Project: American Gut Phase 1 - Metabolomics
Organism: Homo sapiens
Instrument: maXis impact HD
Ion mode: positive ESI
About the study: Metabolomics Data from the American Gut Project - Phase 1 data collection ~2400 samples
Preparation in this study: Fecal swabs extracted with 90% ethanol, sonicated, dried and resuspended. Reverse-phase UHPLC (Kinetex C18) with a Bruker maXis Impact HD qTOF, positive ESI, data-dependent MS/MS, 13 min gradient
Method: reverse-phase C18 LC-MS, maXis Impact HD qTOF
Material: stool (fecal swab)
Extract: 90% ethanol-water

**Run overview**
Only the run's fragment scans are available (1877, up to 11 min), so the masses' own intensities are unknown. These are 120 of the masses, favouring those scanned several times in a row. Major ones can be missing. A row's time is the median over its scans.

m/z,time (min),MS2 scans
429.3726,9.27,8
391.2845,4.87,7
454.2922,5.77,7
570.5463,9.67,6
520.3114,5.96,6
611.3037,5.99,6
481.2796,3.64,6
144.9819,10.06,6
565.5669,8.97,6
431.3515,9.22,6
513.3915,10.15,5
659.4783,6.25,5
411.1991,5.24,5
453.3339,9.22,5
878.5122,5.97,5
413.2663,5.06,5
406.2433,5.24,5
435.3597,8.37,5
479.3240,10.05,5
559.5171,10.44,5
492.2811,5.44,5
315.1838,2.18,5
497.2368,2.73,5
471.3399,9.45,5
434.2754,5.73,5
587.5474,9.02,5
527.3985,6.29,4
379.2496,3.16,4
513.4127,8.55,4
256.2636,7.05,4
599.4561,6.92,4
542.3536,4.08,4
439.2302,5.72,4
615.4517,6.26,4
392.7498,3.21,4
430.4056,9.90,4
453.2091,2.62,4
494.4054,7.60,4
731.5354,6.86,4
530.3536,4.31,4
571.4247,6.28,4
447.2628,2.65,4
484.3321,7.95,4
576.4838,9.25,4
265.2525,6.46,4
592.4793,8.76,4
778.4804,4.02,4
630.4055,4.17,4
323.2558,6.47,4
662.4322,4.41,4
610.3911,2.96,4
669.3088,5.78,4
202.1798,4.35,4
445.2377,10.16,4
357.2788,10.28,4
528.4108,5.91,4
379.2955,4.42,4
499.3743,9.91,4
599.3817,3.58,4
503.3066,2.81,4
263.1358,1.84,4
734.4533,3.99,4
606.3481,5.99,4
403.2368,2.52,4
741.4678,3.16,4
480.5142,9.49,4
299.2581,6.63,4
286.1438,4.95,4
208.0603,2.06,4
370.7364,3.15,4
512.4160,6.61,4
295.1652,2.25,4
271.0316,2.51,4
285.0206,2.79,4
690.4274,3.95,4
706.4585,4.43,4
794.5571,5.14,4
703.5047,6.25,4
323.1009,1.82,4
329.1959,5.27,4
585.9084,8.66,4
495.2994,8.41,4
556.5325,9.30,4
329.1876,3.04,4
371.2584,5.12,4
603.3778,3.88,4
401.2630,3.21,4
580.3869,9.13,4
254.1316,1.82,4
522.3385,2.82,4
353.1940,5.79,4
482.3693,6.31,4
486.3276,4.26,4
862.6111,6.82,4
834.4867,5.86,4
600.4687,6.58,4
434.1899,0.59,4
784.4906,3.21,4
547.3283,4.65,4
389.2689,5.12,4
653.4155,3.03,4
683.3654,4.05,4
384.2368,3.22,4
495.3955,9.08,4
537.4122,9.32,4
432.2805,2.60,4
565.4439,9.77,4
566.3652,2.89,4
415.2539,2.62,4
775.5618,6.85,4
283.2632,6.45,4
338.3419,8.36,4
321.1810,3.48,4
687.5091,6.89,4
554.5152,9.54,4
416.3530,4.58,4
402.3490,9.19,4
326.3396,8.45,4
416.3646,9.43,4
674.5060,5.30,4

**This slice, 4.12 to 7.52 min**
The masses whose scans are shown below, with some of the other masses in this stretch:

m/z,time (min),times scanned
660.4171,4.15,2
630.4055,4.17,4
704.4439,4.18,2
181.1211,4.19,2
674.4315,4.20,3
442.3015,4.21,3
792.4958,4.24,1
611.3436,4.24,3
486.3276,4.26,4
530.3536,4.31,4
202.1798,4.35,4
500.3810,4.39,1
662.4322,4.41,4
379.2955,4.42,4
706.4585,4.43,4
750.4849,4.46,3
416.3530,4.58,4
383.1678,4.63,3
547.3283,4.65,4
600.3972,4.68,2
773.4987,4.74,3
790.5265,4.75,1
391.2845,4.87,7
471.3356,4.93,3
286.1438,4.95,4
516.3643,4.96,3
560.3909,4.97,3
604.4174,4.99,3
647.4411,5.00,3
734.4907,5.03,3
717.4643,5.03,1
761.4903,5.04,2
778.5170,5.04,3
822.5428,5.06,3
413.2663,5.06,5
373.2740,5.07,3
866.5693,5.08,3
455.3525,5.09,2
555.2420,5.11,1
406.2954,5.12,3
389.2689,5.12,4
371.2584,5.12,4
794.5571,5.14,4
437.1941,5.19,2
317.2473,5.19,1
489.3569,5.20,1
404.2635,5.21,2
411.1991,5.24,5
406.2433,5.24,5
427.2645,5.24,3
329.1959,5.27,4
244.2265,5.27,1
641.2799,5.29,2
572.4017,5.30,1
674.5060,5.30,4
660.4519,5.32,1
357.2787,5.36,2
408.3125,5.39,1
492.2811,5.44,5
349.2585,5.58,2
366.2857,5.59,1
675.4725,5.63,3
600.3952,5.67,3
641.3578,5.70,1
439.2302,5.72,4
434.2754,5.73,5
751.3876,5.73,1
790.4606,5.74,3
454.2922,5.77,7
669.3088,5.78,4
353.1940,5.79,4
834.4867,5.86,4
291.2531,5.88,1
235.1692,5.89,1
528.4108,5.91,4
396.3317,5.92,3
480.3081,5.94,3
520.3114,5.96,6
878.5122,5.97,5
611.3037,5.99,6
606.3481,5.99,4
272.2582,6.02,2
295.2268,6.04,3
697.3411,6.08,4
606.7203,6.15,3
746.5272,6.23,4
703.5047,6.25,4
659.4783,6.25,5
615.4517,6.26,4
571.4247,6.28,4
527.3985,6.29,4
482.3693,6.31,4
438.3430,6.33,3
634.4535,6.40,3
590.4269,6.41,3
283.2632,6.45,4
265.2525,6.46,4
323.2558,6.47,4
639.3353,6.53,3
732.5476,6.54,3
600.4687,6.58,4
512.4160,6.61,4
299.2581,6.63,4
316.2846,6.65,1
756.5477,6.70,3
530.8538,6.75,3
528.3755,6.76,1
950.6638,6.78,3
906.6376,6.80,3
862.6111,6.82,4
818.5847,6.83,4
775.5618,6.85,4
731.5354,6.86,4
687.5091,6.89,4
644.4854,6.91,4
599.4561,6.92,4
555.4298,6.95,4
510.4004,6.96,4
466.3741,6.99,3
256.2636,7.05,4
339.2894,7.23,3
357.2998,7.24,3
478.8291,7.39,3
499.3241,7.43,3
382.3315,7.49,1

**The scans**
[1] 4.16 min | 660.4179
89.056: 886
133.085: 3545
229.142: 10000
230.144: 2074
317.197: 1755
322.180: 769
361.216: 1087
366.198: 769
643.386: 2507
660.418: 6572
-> Likely formula C30H58O14 ([M+NH4]+, ion C30H62NO14+). A better scan would help confirm this. (p = 0.88).
Annotated peaks: 133.085: C6H13O3+ | 229.142: C12H21O4+ | 317.197: C19H27NO3+• | 322.180: C21H24NO2+ | 361.216: C25H29O2+ | 643.386: C30H59O14+ | 660.418: C30H62NO14+ precursor
Ranked candidates for C30H58O14 [M+NH4]+: O=C(CCCCCCCCC(=O)OCCOCCOCCOCCOCCO)OCCOCCOCCOCCOCCO (in silico) 9% | O=C(O)CCCCCCCCC(=O)OCCOCCOCCOCCOCCOCCOCCOCCOCCOCCO (in silico) 4% | none of these 87%

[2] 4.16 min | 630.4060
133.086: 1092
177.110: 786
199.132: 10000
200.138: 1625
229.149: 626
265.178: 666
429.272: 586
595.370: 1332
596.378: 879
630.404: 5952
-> Likely formula C29H56O13 ([M+NH4]+, ion C29H60NO13+). A better scan would help confirm this. (p = 0.78).
Annotated peaks: 133.086: C6H13O3+ | 199.132: C11H19O3+ | 265.178: C16H25O3+ | 595.370: C29H55O12+ | 630.404: C29H60NO13+ precursor

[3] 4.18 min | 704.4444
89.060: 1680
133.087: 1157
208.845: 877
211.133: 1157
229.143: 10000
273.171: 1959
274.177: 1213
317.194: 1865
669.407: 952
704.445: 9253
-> Likely formula C32H62O15 ([M+NH4]+, ion C32H66NO15+). A better scan would help confirm this. (p = 0.82).
Annotated peaks: 89.060: C4H9O2+ | 211.133: C12H19O3+ | 229.143: C12H21O4+ | 273.171: C17H23NO2+• | 317.194: C16H29O6+ | 669.407: C32H61O14+ | 704.445: C32H66NO15+ precursor
Ranked candidates for C32H62O15 [M+NH4]+: O=C(O)CCCCCCCCC(=O)OCCOCCOCCOCCOCCOCCOCCOCCOCCOCCOCCO (in silico) 10% | O=C(CCCCCCCCC(=O)OCCOCCOCCOCCOCCOCCO)OCCOCCOCCOCCOCCO (in silico) 3% | none of these 87%

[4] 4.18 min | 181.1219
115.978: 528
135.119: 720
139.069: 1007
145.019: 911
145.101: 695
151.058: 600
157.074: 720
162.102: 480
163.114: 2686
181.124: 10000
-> Mass differences fit 2 H2O to 145.101.

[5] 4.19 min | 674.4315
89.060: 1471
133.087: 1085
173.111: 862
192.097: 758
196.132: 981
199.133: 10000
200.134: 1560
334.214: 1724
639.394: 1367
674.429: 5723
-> Likely formula C31H60O14 ([M+NH4]+, ion C31H64NO14+). A better scan would help confirm this. (p = 0.71).
Annotated peaks: 89.060: C4H9O2+ | 196.132: C11H18NO2+ | 199.133: C11H19O3+ | 334.214: C23H28NO+ | 639.394: C31H59O13+ | 674.429: C31H64NO14+ precursor

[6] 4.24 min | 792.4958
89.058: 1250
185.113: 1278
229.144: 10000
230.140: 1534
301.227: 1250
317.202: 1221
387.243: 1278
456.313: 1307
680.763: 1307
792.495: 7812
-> Unknown.

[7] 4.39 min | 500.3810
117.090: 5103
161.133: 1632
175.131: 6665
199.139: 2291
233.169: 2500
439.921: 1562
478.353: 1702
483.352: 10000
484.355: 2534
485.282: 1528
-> Composition C24H54NO9+; not identified further. A better scan would help confirm this. Much of the strong signal is not assigned to this ion.

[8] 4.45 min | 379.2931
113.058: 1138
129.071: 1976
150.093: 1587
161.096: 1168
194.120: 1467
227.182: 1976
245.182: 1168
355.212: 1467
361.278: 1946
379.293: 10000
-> Ion formula probably C22H39N2O3+. A better scan would help confirm this.

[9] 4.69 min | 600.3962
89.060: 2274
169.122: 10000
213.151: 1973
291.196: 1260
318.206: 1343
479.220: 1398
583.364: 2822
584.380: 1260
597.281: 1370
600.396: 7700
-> Small ions: 89.060 C4H9O2+. Possible markers: 89.060 (polyethylene glycol unit).

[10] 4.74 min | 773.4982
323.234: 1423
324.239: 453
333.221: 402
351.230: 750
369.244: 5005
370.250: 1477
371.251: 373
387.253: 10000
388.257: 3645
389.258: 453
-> Composition C48H69O8+; not identified further. (p = 0.93). Likely class: Steroids and steroid derivatives.
Annotated peaks: 323.234: C23H31O+ | 333.221: C24H29O+ | 351.230: C24H31O2+ | 369.244: C24H33O3+ | 387.253: C24H35O4+

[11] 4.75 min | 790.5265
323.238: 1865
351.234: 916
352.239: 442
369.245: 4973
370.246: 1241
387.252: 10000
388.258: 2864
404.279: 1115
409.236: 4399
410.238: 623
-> Ion formula probably C48H72NO8+. This ion alone may not settle the call. (p = 0.89).
Annotated peaks: 323.238: C23H31O+ | 369.245: C27H31N+• | 387.252: C24H35O4+ | 404.279: C24H38NO4+ | 409.236: C26H33O4+

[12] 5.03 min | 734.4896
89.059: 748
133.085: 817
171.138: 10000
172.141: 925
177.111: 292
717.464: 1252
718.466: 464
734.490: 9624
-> Likely CCCCCCCC(=O)OCCOCCOCCOCCOCCOCCOCCOCCOCCOCCOCCOCCOCCO (C34H68O15, [M+NH4]+). (p = 0.74). Likely class: Fatty Acyls.
Annotated peaks: 89.059: C4H9O2+ (piece *CCOCCO) | 133.085: C6H13O3+ (piece *CCOCCOCCO) | 171.138: C10H19O2+ (piece *CCOC(=O)CCCCCCC) | 717.464: C34H69O15+ | 734.490: C34H72NO15+ precursor
Ranked candidates for C34H68O15 [M+NH4]+: CCCCCCCC(=O)OCCOCCOCCOCCOCCOCCOCCOCCOCCOCCOCCOCCOCCO 74% | CCCCC(CC)C(=O)OCCOCCOCCOCCOCCOCCOCCOCCOCCOCCOCCOCCOCCO 4% | none of these 22%

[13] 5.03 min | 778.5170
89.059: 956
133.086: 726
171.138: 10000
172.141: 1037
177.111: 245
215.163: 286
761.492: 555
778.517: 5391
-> Likely CCCCCCCC(=O)OCCOCCOCCOCCOCCOCCOCCOCCOCCOCCOCCOCCOCCOCCO (C36H72O16, [M+NH4]+). (p = 0.72). Likely class: Fatty Acyls.
Annotated peaks: 89.059: C4H9O2+ (piece *CCOCCO) | 133.086: C6H13O3+ (piece *CCOCCOCCO) | 171.138: C10H19O2+ (piece *CCOC(=O)CCCCCCC) | 761.492: C36H73O16+ | 778.517: C36H76NO16+ precursor
Ranked candidates for C36H72O16 [M+NH4]+: CCCCCCCC(=O)OCCOCCOCCOCCOCCOCCOCCOCCOCCOCCOCCOCCOCCOCCO 72% | CCCCC(CC)C(=O)OCCOCCOCCOCCOCCOCCOCCOCCOCCOCCOCCOCCOCCOCCO 4% | none of these 24%

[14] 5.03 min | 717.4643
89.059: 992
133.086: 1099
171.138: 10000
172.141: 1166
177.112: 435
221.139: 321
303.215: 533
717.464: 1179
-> Elutes with scan 12, and together they fit one molecule, C34H68O15, as [M+NH4]+ there and [M+H]+ here. Likely CCCCCCCC(=O)OCCOCCOCCOCCOCCOCCOCCOCCOCCOCCOCCOCCOCCO (C34H68O15, [M+H]+). (p = 0.75). Likely class: Fatty Acyls.
Annotated peaks: 89.059: C4H9O2+ (piece *CCOCCO) | 133.086: C6H13O3+ (piece *CCOCCOCCO) | 171.138: C10H19O2+ (piece *CCOC(=O)CCCCCCC) | 177.112: C8H17O4+ (piece *CCOCCOCCOCCO) | 303.215: C16H31O5+ (piece *CCOCCOCCOCCOC(=O)CCCCCCC) | 717.464: C34H69O15+ precursor
Ranked candidates for C34H68O15 [M+H]+: CCCCCCCC(=O)OCCOCCOCCOCCOCCOCCOCCOCCOCCOCCOCCOCCOCCO 75% | none of these 25%

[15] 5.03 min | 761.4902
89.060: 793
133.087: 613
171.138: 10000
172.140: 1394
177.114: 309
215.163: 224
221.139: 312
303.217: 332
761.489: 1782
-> Comes out with scan 13, and the two masses fit one molecule, C36H72O16, as [M+NH4]+ there and [M+H]+ here. Tentatively CCCCCCCC(=O)OCCOCCOCCOCCOCCOCCOCCOCCOCCOCCOCCOCCOCCOCCO (C36H72O16, [M+H]+). (p = 0.69). Likely class: Fatty Acyls.
Annotated peaks: 89.060: C4H9O2+ | 171.138: C10H19O2+ | 761.489: C36H73O16+ precursor
Ranked candidates for C36H72O16 [M+H]+: CCCCCCCC(=O)OCCOCCOCCOCCOCCOCCOCCOCCOCCOCCOCCOCCOCCOCCO 69% | CCCCC(CC)C(=O)OCCOCCOCCOCCOCCOCCOCCOCCOCCOCCOCCOCCOCCOCCO 6% | none of these 25%

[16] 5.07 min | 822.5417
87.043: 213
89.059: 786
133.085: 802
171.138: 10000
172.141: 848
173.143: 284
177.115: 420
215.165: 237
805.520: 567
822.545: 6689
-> Likely CCCCCCCC(=O)OCCOCCOCCOCCOCCOCCOCCOCCOCCOCCOCCOCCOCCOCCOCCO (C38H76O17, [M+NH4]+). (p = 0.73). Likely class: Fatty Acyls.
Annotated peaks: 89.059: C4H9O2+ (piece *CCOCCO) | 133.085: C6H13O3+ (piece *CCOCCOCCO) | 171.138: C10H19O2+ (piece *CCOC(=O)CCCCCCC) | 822.545: C38H80NO17+ precursor
Ranked candidates for C38H76O17 [M+NH4]+: CCCCCCCC(=O)OCCOCCOCCOCCOCCOCCOCCOCCOCCOCCOCCOCCOCCOCCOCCO 73% | CCCCC(CC)C(=O)OCCOCCOCCOCCOCCOCCOCCOCCOCCOCCOCCOCCOCCOCCOCCO 4% | none of these 23%

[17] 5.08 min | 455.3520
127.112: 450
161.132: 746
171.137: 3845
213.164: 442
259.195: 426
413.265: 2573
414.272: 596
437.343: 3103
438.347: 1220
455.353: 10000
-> Composition C30H47O3+; not identified further. (p = 0.96).
Annotated peaks: 127.112: C8H15O+ | 161.132: C12H17+ | 171.137: C10H19O2+ | 213.164: C16H21+ | 437.343: C30H45O2+ | 455.353: C30H47O3+ precursor

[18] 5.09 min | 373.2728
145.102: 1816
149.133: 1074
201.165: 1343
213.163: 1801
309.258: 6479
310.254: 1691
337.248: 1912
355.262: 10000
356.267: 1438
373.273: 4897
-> Likely formula C24H36O3 ([M+H]+, ion C24H37O3+). (p = 0.79). Likely class: Steroids and steroid derivatives.
Annotated peaks: 145.102: C11H13+ | 213.163: C16H21+ | 309.258: C23H33+ | 355.262: C24H35O2+ | 373.273: C24H37O3+ precursor

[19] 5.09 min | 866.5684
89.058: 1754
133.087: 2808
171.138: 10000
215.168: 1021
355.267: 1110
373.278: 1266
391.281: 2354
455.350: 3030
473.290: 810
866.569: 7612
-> Tentatively CCCCCCCC(=O)OCCOCCOCCOCCOCCOCCOCCOCCOCCOCCOCCOCCOCCOCCOCCOCCO (C40H80O18, [M+NH4]+). (p = 0.68). Likely class: Fatty Acyls. A better scan would help confirm this.
Annotated peaks: 171.138: C10H19O2+ | 215.168: C15H21N+• | 373.278: C27H35N+• | 455.350: C30H47O3+ | 473.290: C28H41O6+ | 866.569: C40H84NO18+ precursor
Ranked candidates for C40H80O18 [M+NH4]+: CCCCCCCC(=O)OCCOCCOCCOCCOCCOCCOCCOCCOCCOCCOCCOCCOCCOCCOCCOCCO 68% | none of these 32%

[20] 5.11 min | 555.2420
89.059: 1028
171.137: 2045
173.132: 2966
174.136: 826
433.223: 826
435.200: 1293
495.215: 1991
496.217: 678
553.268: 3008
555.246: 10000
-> Small ions: 173.132 C13H17+, 89.059 C4H9O2+. Possible markers: 89.059 (polyethylene glycol unit).

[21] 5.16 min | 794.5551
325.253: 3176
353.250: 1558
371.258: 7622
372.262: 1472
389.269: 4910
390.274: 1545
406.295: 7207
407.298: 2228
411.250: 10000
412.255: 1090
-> Ion formula probably C48H76NO8+. This ion alone may not settle the call. (p = 0.80).
Annotated peaks: 325.253: C23H33O+ | 371.258: C24H35O3+ | 389.269: C24H37O4+ | 406.295: C24H40NO4+ | 411.250: C26H35O4+

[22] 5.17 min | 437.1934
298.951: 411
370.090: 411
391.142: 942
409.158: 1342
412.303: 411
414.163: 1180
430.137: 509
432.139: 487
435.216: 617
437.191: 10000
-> Ion formula probably C24H30NaO6+.

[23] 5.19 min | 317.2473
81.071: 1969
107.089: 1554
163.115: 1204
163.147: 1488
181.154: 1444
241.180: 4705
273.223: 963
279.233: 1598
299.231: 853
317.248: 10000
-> Ion formula probably C21H33O2+.

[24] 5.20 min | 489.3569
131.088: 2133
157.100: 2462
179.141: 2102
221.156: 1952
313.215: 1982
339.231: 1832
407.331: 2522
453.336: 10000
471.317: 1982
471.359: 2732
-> Composition C30H49O5+; not identified further. Much of the strong signal is not assigned to this ion.

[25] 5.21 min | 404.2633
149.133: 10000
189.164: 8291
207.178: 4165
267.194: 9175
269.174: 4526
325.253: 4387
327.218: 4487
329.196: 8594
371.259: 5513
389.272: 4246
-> Likely formula C20H34O7 ([M+NH4]+, ion C20H38NO7+). (p = 0.95).
Annotated peaks: 149.133: C11H17+ | 189.164: C14H21+ | 267.194: C16H27O3+ | 269.174: C15H25O4+ | 327.218: C18H31O5+ | 329.196: C17H29O6+

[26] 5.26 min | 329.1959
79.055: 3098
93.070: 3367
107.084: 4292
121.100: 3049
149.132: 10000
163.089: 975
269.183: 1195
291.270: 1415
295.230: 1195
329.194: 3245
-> Ion formula probably C17H29O6+. (p = 0.60).
Annotated peaks: 79.055: C6H7+ | 93.070: C7H9+ | 107.084: C8H11+ | 149.132: C11H17+ | 329.194: C17H29O6+ precursor
Ranked candidates for C17H28O6 [M+H]+: 2-(1-adamantylmethoxy)-6-(hydroxymethyl)oxane-3,4,5-triol, OCC1OC(OCC23CC4CC(CC(C4)C2)C3)C(O)C(O)C1O 14% | none of these 86%

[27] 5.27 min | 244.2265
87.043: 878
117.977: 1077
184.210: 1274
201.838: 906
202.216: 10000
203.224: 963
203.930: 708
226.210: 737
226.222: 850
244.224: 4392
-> Likely formula C14H29NO2 ([M+H]+, ion C14H30NO2+). A better scan would help confirm this. (p = 0.71).
Annotated peaks: 87.043: C4H7O2+ | 202.216: C12H28NO+

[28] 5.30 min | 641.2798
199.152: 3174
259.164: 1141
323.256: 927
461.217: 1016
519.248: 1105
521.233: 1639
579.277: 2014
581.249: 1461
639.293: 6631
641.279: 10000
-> Ion formula probably C29H46NaO14+. A better scan would help confirm this.

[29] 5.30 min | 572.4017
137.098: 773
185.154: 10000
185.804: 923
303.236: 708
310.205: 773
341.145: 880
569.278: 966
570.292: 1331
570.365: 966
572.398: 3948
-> Ion formula probably C27H58NO11+. The call may need more than this one scan. (p = 0.63).
Annotated peaks: 185.154: C11H21O2+ | 572.398: C27H58NO11+ precursor

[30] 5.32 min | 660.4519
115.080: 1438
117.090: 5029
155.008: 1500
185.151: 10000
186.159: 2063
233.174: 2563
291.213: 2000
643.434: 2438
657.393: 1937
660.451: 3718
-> Not annotated.

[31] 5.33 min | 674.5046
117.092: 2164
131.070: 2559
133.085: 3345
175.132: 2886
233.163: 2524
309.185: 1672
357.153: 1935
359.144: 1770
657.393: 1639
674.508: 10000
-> Ion formula probably C33H72NO12+. A better scan would help confirm this.

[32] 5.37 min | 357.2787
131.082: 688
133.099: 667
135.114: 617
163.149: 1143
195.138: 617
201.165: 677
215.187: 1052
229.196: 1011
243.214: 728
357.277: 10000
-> Composition C24H37O2+; not identified further.

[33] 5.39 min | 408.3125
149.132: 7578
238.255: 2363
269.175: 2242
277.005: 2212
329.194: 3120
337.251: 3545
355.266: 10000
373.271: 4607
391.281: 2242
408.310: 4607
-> Composition C24H42NO4+; not identified further. A better scan would help confirm this.

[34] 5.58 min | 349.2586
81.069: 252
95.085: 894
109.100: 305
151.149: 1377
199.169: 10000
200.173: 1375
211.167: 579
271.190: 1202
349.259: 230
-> Likely 2-[2-[2-(2-hydroxyethoxy)ethoxy]ethoxy]ethyl decanoate, CCCCCCCCCC(=O)OCCOCCOCCOCCO (C18H36O6, [M+H]+). (p = 0.71). Likely class: Fatty Acyls.
Annotated peaks: 95.085: C7H11+ | 199.169: C12H23O2+ (piece *CCOC(=O)CCCCCCCCC) | 271.190: C15H27O4+ | 349.259: C18H37O6+ precursor
Ranked candidates for C18H36O6 [M+H]+: 2-[2-[2-(2-hydroxyethoxy)ethoxy]ethoxy]ethyl decanoate, CCCCCCCCCC(=O)OCCOCCOCCOCCO 71% | none of these 29%

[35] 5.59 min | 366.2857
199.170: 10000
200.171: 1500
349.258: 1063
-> Appears at about the same time as scan 34, and the two masses fit one molecule, C18H36O6, as [M+H]+ there and [M+NH4]+ here. So this ion is probably C18H40NO6+.
Annotated peaks: 199.170: C12H23O2+ | 349.258: C18H37O6+
Ranked candidates for C18H36O6 [M+NH4]+: 2-[2-[2-(2-hydroxyethoxy)ethoxy]ethoxy]ethyl decanoate, CCCCCCCCCC(=O)OCCOCCOCCOCCO 43% | none of these 57%

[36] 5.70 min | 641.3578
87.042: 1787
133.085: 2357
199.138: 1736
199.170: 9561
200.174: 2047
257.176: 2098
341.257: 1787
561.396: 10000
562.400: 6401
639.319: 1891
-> No confident match or formula.

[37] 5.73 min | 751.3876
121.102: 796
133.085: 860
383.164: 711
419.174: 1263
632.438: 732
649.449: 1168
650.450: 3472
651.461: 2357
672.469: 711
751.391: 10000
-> Small ions: 121.102 C9H13+.

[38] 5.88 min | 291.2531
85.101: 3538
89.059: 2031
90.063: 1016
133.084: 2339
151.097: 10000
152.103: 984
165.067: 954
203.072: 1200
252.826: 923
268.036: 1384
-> Likely formula C16H34O4 ([M+H]+, ion C16H35O4+). (p = 0.92). Likely class: Organooxygen compounds.
Annotated peaks: 85.101: C6H13+ | 151.097: C6H15O4+

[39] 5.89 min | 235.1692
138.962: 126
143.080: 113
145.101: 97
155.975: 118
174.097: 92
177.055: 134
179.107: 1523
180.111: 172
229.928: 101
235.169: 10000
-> Composition C15H23O2+; not identified further. (p = 0.95).
Annotated peaks: 145.101: C11H13+ | 179.107: C11H15O2+ | 235.169: C15H23O2+ precursor

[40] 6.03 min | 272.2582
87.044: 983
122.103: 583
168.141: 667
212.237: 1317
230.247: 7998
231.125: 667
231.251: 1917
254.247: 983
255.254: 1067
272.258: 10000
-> Composition C16H34NO2+; not identified further. (p = 0.99).
Annotated peaks: 87.044: C4H7O2+ | 212.237: C14H30N+ | 230.247: C14H32NO+ | 254.247: C16H32NO+ | 272.258: C16H34NO2+ precursor

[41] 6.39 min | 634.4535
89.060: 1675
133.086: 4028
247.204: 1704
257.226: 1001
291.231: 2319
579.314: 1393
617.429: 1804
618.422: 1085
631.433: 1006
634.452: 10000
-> Composition C33H64NO10+; not identified further. (p = 0.92).
Annotated peaks: 89.060: C4H9O2+ | 133.086: C6H13O3+ | 257.226: C19H29+ | 291.231: C19H31O2+ | 617.429: C33H61O10+ | 618.422: C32H60NO10+ | 634.452: C33H64NO10+ precursor

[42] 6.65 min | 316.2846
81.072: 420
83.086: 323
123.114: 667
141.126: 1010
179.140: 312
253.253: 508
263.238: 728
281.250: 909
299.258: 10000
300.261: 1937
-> Likely formula C18H34O3 ([M+NH4]+, ion C18H38NO3+). (p = 0.95). Likely class: Fatty Acyls.
Annotated peaks: 141.126: C9H17O+ | 253.253: C17H33O+ | 263.238: C18H31O+ | 299.258: C18H35O3+
Ranked candidates for C18H34O3 [M+NH4]+: 10-Oxooctadecanoic acid, CCCCCCCCC(=O)CCCCCCCCC(=O)O 28% | FA 18:1+1O, CCCCCCCCC1OC1CCCCCCCC(=O)O 5% | none of these 67%

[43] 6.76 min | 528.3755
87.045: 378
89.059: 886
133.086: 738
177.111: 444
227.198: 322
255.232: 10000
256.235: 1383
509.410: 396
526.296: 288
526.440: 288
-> Small ions: 133.086 C6H13O3+, 89.059 C4H9O2+.

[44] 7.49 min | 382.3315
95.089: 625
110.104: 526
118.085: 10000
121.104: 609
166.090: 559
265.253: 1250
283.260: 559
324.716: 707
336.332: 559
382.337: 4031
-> Likely formula C23H43NO3 ([M+H]+, ion C23H44NO3+). (p = 0.99). Likely class: Carboxylic acids and derivatives.
Annotated peaks: 118.085: C5H12NO2+ | 265.253: C18H33O+

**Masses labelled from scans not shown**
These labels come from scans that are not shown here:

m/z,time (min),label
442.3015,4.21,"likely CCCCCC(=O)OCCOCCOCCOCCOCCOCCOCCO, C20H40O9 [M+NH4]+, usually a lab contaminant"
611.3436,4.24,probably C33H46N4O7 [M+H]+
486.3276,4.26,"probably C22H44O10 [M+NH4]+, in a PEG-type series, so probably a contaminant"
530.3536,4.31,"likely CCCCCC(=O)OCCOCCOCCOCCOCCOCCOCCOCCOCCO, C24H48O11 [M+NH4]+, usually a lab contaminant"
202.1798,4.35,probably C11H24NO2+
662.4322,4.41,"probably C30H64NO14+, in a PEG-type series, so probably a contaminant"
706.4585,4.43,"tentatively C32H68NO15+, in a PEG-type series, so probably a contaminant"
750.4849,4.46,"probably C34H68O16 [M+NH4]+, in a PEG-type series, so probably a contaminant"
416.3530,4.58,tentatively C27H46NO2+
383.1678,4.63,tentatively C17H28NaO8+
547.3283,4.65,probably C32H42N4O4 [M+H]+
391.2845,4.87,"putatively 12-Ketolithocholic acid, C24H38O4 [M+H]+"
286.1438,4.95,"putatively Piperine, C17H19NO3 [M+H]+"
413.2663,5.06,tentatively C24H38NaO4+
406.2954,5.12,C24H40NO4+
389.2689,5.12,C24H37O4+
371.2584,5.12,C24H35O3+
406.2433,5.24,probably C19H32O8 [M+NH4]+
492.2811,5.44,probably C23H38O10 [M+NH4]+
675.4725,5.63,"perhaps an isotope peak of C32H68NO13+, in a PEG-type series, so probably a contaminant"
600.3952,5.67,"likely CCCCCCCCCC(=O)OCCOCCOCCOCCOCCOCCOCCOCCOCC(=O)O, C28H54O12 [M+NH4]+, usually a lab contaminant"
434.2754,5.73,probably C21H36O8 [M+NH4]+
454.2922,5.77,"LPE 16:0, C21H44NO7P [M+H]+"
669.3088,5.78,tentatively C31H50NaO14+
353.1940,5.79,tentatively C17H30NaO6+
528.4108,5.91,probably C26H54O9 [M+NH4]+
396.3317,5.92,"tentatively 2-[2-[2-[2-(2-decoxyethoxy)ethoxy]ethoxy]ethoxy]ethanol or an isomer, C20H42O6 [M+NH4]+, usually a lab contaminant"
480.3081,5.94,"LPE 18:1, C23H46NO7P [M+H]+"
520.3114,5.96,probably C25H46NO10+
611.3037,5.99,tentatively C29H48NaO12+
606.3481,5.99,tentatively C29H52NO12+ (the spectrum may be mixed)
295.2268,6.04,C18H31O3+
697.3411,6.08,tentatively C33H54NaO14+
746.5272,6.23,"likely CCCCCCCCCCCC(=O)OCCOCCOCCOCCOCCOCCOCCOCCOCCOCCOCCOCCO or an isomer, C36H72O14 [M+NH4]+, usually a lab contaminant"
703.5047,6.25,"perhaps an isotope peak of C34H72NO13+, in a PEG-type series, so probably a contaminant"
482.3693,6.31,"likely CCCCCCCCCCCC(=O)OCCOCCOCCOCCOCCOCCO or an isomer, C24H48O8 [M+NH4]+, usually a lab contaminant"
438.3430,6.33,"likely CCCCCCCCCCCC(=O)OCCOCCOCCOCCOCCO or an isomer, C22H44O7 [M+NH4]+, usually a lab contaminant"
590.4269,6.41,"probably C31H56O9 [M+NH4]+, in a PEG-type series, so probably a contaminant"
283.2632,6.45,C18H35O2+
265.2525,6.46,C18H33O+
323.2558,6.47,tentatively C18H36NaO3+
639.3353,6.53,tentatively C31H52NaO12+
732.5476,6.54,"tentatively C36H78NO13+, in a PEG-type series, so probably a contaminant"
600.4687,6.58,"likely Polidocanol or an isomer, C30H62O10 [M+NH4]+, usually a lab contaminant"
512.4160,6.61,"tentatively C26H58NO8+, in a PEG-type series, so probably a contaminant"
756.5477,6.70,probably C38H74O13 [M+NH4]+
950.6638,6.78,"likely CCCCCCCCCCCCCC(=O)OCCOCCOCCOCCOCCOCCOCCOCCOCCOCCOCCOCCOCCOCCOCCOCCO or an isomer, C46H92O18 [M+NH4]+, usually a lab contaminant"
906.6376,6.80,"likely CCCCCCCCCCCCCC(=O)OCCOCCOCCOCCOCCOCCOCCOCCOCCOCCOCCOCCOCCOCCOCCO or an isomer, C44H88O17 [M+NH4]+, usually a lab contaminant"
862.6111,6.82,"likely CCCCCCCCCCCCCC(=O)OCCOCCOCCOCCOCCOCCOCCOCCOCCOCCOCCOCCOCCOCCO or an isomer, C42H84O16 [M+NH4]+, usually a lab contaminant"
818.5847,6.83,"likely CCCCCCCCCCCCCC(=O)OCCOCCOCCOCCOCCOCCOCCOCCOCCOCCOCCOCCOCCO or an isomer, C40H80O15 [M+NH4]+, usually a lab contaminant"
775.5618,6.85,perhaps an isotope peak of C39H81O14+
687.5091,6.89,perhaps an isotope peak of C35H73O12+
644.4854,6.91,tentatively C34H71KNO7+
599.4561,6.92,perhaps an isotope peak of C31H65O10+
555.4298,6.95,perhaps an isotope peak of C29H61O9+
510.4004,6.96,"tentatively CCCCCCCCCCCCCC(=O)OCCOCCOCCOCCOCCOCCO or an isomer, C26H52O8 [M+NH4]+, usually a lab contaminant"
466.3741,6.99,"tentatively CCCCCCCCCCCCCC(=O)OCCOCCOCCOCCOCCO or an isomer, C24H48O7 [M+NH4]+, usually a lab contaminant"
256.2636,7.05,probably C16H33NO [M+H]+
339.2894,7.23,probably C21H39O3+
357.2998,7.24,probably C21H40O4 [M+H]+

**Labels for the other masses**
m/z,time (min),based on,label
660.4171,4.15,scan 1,"probably C30H58O14 [M+NH4]+, in a PEG-type series, so probably a contaminant"
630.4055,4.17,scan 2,"probably C29H56O13 [M+NH4]+, in a PEG-type series, so probably a contaminant"
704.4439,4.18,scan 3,"probably C32H62O15 [M+NH4]+, in a PEG-type series, so probably a contaminant"
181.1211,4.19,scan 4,no label
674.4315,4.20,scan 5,"probably C31H60O14 [M+NH4]+, in a PEG-type series, so probably a contaminant"
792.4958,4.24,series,"likely a PEG-type polymer or detergent, one of a series 44.026 Da apart in neutral mass"
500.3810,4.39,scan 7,probably C24H54NO9+ (the spectrum may be mixed)
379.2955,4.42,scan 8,tentatively C22H39N2O3+
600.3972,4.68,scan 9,no label
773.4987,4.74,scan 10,C48H69O8+
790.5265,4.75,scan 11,tentatively C48H72NO8+
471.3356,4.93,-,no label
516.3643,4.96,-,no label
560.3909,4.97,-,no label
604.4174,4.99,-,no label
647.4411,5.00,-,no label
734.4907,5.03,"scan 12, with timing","probably [M+NH4]+ of the molecule that gives 717.4643 (C34H68O15), usually a lab contaminant"
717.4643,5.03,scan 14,"likely CCCCCCCC(=O)OCCOCCOCCOCCOCCOCCOCCOCCOCCOCCOCCOCCOCCO, C34H68O15 [M+H]+, usually a lab contaminant"
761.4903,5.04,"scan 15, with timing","probably [M+H]+ of the molecule that gives 778.5170 (C36H72O16), usually a lab contaminant"
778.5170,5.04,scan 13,"likely CCCCCCCC(=O)OCCOCCOCCOCCOCCOCCOCCOCCOCCOCCOCCOCCOCCOCCO, C36H72O16 [M+NH4]+, usually a lab contaminant"
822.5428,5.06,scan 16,"likely CCCCCCCC(=O)OCCOCCOCCOCCOCCOCCOCCOCCOCCOCCOCCOCCOCCOCCOCCO, C38H76O17 [M+NH4]+, usually a lab contaminant"
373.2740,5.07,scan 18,probably C24H36O3 [M+H]+
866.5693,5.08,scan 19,"tentatively CCCCCCCC(=O)OCCOCCOCCOCCOCCOCCOCCOCCOCCOCCOCCOCCOCCOCCOCCOCCO, C40H80O18 [M+NH4]+, usually a lab contaminant"
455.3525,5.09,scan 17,C30H47O3+
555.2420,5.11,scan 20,no label
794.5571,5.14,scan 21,tentatively C48H76NO8+
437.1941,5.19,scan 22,tentatively C24H30NaO6+
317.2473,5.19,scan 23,tentatively C21H33O2+
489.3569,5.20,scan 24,probably C30H49O5+ (the spectrum may be mixed)
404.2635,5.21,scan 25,probably C20H34O7 [M+NH4]+
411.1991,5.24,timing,probably [M+Na]+ of the molecule that gives 406.2433 (C19H32O8)
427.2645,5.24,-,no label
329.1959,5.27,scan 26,tentatively C17H29O6+
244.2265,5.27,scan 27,probably C14H29NO2 [M+H]+
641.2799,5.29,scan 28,tentatively C29H46NaO14+
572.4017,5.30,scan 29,tentatively C27H58NO11+
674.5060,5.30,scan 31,tentatively C33H72NO12+
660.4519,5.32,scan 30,no label
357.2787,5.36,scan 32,probably C24H37O2+
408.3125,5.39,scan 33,probably C24H42NO4+
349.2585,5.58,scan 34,"likely 2-[2-[2-(2-hydroxyethoxy)ethoxy]ethoxy]ethyl decanoate, C18H36O6 [M+H]+, usually a lab contaminant"
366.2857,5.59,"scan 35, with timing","probably [M+NH4]+ of the molecule that gives 349.2585 (C18H36O6), usually a lab contaminant"
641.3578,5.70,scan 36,no label
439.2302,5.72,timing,probably [M+Na]+ of the molecule that gives 434.2754 (C21H36O8)
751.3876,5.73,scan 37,no label
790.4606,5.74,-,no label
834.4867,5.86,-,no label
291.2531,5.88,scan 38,probably C16H34O4 [M+H]+
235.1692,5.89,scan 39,C15H23O2+
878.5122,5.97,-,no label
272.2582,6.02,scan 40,C16H34NO2+
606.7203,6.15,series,"likely a PEG-type polymer or detergent, one of a series 44.026 Da apart in neutral mass"
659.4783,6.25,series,"likely a PEG-type polymer or detergent, one of a series 44.026 Da apart in neutral mass"
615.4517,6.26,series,"likely a PEG-type polymer or detergent, one of a series 44.026 Da apart in neutral mass"
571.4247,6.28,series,"likely a PEG-type polymer or detergent, one of a series 44.026 Da apart in neutral mass"
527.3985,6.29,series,"likely a PEG-type polymer or detergent, one of a series 44.026 Da apart in neutral mass"
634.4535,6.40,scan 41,"C33H64NO10+, in a PEG-type series, so probably a contaminant"
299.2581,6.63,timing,probably [M+H]+ of the molecule that gives 316.2846 (C18H34O3)
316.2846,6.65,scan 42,probably C18H34O3 [M+NH4]+
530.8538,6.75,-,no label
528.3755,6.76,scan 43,no label
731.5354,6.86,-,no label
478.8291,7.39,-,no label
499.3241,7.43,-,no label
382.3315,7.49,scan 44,probably C23H43NO3 [M+H]+

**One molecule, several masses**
- At 5.03 min, 2 masses probably come from one molecule, likely CCCCCCCC(=O)OCCOCCOCCOCCOCCOCCOCCOCCOCCOCCOCCOCCOCCO (C34H68O15), usually a lab contaminant: 717.4643 [M+H]+ and 734.4907 [M+NH4]+.
- At 5.04 min, 2 masses probably come from one molecule, likely CCCCCCCC(=O)OCCOCCOCCOCCOCCOCCOCCOCCOCCOCCOCCOCCOCCOCCO (C36H72O16), usually a lab contaminant: 778.5170 [M+NH4]+ and 761.4903 [M+H]+.
- At 5.24 min, 2 masses probably come from one molecule, C19H32O8: 406.2433 [M+NH4]+ and 411.1991 [M+Na]+.
- At 5.58 min, 2 masses probably come from one molecule, likely 2-[2-[2-(2-hydroxyethoxy)ethoxy]ethoxy]ethyl decanoate (C18H36O6), usually a lab contaminant: 349.2585 [M+H]+ and 366.2857 [M+NH4]+.
- At 5.73 min, 2 masses probably come from one molecule, C21H36O8: 434.2754 [M+NH4]+ and 439.2302 [M+Na]+.
- At 6.65 min, 2 masses probably come from one molecule, C18H34O3: 316.2846 [M+NH4]+ and 299.2581 [M+H]+.